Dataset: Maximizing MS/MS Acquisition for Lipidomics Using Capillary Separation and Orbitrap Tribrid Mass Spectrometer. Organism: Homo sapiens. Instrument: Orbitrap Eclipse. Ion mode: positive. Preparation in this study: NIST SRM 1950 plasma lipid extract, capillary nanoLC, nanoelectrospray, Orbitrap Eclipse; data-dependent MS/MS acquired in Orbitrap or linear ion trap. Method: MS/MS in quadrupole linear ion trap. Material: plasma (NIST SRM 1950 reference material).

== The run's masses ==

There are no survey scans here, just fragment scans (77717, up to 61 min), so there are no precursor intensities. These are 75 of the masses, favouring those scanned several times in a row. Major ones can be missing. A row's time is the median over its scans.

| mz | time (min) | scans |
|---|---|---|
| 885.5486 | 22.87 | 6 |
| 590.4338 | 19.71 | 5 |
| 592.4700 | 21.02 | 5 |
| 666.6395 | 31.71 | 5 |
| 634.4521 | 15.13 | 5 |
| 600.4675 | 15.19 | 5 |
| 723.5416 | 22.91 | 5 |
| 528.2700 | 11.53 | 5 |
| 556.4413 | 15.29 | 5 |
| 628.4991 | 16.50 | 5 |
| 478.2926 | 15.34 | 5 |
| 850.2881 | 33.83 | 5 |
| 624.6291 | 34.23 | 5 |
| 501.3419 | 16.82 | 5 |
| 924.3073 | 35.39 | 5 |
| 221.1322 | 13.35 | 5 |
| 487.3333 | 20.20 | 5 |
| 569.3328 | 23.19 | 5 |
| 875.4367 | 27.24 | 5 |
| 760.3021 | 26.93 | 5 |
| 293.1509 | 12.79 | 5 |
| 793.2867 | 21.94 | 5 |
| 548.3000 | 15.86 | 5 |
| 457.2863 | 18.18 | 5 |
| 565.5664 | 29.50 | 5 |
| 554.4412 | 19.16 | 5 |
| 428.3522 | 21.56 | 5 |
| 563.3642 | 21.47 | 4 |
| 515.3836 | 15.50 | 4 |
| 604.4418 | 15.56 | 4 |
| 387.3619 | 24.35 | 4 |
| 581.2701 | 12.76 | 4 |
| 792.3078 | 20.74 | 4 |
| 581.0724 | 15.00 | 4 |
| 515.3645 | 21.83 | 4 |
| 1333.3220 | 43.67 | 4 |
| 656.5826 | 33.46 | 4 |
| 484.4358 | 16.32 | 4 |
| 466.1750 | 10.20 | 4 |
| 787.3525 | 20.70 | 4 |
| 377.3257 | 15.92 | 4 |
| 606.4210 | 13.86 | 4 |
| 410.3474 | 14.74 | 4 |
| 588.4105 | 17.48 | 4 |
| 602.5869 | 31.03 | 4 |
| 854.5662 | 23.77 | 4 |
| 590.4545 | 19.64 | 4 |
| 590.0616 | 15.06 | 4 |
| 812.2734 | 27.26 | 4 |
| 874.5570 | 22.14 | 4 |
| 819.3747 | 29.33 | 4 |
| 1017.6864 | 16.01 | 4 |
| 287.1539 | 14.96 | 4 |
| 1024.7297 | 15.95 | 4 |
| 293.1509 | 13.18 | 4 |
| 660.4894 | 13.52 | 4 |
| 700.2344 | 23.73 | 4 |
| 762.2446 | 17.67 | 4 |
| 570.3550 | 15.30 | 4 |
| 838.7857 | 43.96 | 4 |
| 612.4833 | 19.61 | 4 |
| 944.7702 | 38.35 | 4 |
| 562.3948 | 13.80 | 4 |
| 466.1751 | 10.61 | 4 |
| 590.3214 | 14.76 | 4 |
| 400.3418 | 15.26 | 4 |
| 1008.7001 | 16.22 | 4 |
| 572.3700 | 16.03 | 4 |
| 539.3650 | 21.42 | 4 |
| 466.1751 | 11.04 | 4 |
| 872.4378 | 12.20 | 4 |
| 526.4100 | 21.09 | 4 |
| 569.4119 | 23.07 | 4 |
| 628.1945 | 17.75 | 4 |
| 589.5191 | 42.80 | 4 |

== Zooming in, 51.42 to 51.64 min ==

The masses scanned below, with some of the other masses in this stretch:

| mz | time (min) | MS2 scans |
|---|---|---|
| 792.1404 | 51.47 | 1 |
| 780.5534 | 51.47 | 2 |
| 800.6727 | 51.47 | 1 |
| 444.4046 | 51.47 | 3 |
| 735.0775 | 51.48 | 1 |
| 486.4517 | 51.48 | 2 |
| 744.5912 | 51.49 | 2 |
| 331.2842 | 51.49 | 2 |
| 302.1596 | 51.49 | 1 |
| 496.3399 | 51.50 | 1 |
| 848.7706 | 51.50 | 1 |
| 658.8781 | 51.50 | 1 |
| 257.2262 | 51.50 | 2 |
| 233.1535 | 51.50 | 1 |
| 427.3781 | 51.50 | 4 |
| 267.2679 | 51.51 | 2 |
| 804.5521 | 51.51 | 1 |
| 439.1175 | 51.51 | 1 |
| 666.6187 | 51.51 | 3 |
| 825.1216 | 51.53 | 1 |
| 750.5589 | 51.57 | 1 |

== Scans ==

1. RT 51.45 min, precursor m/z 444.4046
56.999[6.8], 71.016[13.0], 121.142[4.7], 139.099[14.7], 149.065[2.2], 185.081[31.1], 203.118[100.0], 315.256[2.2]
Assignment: Best ion formula, uncertain: C26H54NO4+. This scan alone may not settle the call. Some main peaks are unassigned, so the spectrum may be mixed.

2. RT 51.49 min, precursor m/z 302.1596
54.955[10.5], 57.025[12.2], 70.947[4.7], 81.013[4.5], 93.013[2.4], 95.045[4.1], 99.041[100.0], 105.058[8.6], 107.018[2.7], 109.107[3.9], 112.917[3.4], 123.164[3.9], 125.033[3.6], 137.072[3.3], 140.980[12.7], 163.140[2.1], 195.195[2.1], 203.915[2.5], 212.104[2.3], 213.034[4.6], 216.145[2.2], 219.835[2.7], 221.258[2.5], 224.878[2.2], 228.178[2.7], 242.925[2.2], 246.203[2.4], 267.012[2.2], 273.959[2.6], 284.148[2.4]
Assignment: The ion is C14H24NO6+. This scan alone may not settle the call. Some main peaks are unassigned, so the spectrum may be mixed.

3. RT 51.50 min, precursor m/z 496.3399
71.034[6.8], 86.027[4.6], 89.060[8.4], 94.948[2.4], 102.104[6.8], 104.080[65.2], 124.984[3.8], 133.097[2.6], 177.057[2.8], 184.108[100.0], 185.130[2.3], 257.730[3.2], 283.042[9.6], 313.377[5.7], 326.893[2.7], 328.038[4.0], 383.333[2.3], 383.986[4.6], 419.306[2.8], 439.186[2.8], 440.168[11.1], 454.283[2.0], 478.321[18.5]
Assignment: Best ion formula, uncertain: C24H51NO7P+. Estimated probability 0.66.

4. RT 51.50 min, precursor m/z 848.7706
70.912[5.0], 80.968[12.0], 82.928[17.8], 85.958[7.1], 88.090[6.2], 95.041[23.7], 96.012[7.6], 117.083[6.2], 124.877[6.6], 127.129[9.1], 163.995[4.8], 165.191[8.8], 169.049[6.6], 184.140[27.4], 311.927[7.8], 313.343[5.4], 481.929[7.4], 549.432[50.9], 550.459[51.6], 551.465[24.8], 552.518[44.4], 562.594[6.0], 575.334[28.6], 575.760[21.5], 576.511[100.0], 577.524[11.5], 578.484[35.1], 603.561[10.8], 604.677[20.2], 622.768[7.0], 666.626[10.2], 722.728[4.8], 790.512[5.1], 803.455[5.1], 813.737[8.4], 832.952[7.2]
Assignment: Best ion formula, uncertain: C53H102NO6+.

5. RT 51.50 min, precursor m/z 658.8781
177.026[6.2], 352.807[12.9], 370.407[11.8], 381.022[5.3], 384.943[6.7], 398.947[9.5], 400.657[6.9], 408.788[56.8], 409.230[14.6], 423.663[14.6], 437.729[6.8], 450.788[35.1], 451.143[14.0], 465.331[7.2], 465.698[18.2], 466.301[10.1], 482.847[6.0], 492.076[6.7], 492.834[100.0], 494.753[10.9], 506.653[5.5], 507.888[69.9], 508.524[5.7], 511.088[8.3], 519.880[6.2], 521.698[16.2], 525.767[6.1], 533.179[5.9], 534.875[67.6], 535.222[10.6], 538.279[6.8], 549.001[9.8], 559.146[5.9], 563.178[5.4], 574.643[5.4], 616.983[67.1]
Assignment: Reads as inorganic or metal-containing ion. Estimated probability 0.65.

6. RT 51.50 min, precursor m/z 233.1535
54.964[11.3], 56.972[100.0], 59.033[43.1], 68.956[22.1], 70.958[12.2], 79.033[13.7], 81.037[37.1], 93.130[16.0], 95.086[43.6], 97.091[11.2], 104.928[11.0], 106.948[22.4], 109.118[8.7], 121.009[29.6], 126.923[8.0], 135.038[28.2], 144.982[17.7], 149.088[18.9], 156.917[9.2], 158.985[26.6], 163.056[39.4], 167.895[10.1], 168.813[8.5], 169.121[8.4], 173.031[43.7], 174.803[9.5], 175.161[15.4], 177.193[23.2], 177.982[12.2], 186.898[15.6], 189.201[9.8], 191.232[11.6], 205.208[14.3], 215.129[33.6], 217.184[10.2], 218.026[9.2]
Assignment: Best ion formula, uncertain: C15H21O2+. Some main peaks are unassigned, so the spectrum may be mixed.

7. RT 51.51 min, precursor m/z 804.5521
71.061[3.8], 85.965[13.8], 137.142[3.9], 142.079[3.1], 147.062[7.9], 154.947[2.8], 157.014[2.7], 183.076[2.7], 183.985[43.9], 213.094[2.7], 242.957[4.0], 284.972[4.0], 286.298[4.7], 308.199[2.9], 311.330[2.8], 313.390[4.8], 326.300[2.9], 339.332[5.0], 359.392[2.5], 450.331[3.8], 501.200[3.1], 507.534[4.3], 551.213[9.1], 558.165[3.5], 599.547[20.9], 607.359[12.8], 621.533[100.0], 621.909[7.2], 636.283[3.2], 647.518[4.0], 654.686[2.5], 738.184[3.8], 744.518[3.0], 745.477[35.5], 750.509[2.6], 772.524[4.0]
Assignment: Best ion formula, uncertain: C44H80NNaO8P+. Estimated probability 0.57.
Annotated peaks: m/z 607.359 C31H55NNaO7P+•; m/z 745.477 C41H71NaO8P+ (C3H9N lost)

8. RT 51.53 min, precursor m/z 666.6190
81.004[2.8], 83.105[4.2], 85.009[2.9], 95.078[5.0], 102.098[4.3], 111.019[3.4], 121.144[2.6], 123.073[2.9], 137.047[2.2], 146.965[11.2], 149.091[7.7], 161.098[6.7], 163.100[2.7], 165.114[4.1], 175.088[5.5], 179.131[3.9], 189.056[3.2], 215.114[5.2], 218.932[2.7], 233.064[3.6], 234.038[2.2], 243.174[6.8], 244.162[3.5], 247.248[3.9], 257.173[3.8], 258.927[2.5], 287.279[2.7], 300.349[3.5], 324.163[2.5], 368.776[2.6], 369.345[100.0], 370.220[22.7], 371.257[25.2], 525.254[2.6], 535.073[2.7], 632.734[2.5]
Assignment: Best ion formula, uncertain: C45H80NO2+. Some main peaks are unassigned, so the spectrum may be mixed.

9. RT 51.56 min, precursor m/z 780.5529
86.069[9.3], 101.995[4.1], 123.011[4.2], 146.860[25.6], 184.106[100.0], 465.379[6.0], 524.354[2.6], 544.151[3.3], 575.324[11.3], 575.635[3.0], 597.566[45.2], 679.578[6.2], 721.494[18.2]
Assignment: Best ion formula, uncertain: C44H79NO8P+. This scan alone may not settle the call. Some main peaks are unassigned, so the spectrum may be mixed.

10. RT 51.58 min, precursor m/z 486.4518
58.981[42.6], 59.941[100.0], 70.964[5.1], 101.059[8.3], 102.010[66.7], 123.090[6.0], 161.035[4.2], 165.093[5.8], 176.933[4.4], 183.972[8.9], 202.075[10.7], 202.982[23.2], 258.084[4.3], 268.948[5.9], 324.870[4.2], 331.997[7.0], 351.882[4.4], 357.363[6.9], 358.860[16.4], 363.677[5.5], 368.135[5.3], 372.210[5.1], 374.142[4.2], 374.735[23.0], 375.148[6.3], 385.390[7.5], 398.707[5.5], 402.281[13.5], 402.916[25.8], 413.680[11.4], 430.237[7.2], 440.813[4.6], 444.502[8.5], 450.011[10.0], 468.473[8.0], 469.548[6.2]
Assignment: Best ion formula, uncertain: C29H60NO4+. Some main peaks are unassigned, so the spectrum may be mixed.

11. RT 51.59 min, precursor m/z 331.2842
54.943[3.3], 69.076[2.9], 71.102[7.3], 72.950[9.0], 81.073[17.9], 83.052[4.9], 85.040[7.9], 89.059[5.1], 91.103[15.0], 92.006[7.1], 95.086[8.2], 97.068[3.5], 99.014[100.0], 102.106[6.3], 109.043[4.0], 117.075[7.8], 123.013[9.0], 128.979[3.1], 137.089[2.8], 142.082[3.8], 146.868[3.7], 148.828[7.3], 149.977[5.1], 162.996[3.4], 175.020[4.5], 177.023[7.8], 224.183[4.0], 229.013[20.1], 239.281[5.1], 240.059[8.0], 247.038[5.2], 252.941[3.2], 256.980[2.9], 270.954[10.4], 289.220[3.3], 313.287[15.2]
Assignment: Best ion formula, uncertain: C19H39O4+. Some main peaks are unassigned, so the spectrum may be mixed.

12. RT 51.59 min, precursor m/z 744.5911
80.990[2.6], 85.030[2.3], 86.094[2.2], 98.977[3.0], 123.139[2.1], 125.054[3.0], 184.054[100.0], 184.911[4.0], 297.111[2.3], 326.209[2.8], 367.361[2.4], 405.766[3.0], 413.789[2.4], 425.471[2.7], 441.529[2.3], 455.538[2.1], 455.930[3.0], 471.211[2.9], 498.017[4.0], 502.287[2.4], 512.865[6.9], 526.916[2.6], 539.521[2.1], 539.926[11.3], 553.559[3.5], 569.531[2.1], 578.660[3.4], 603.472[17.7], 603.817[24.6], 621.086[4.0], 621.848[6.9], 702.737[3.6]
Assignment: Best ion formula, uncertain: C42H83NO7P+. Some main peaks are unassigned, so the spectrum may be mixed.

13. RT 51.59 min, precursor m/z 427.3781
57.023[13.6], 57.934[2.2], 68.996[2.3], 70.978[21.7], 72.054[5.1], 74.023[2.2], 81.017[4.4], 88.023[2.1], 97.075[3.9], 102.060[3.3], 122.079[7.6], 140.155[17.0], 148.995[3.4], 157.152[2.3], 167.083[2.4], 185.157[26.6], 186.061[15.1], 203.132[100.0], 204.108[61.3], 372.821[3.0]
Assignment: The ion is C26H51O4+. This scan alone may not settle the call. Some main peaks are unassigned, so the spectrum may be mixed.

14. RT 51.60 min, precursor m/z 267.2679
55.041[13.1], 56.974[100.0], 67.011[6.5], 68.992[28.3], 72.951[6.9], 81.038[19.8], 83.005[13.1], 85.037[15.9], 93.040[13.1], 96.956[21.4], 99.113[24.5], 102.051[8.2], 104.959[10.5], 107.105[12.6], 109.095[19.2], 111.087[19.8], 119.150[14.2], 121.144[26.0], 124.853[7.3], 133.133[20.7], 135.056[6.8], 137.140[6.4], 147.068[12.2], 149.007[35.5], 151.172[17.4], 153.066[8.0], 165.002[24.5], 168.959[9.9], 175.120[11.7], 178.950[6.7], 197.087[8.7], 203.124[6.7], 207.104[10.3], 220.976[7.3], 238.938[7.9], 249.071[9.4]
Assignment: Best ion formula, uncertain: C18H35O+. Possibly formed in the source. Some main peaks are unassigned, so the spectrum may be mixed.

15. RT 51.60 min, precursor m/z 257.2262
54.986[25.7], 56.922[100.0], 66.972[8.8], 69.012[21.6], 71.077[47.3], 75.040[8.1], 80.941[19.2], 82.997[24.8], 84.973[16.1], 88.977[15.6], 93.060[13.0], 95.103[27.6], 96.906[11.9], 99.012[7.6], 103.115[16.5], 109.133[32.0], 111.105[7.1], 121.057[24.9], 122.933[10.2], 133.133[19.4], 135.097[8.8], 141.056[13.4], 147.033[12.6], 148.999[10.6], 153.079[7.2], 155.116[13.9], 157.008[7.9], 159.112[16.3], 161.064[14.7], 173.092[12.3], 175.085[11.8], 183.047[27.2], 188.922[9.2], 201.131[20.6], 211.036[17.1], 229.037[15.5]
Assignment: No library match. No confident formula.

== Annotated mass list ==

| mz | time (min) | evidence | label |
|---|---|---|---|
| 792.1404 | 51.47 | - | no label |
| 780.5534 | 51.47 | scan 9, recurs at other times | tentatively C44H79NO8P+ (the spectrum may be mixed) (perhaps background, or a peak's tail) |
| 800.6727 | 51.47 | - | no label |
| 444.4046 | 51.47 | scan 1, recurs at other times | tentatively C26H54NO4+ (the spectrum may be mixed) (perhaps background, or a peak's tail) |
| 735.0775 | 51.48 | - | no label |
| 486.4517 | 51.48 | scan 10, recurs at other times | tentatively C29H60NO4+ (the spectrum may be mixed) (perhaps background, or a peak's tail) |
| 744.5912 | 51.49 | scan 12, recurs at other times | tentatively C42H83NO7P+ (the spectrum may be mixed) (perhaps background, or a peak's tail) |
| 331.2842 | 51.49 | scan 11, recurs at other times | tentatively C19H39O4+ (the spectrum may be mixed) (perhaps background, or a peak's tail) |
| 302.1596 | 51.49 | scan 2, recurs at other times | probably C14H24NO6+ (the spectrum may be mixed) (perhaps background, or a peak's tail) |
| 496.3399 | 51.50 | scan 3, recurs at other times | tentatively C24H51NO7P+ (perhaps background, or a peak's tail) |
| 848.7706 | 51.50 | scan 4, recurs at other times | tentatively C53H102NO6+ (perhaps background, or a peak's tail) |
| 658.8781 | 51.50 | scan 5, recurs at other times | probably an inorganic or metal-containing ion (perhaps background, or a peak's tail) |
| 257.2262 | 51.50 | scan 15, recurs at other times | no label (perhaps background, or a peak's tail) |
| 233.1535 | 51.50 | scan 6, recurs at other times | tentatively C15H21O2+ (the spectrum may be mixed) (perhaps background, or a peak's tail) |
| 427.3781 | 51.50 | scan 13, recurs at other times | probably C26H51O4+ (the spectrum may be mixed) (perhaps background, or a peak's tail) |
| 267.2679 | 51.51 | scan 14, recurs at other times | tentatively C18H35O+ (the spectrum may be mixed) (perhaps background, or a peak's tail) |
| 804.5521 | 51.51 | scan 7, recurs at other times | tentatively C44H80NNaO8P+ (perhaps background, or a peak's tail) |
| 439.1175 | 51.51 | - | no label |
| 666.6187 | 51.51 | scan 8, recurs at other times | tentatively C45H80NO2+ (the spectrum may be mixed) (perhaps background, or a peak's tail) |
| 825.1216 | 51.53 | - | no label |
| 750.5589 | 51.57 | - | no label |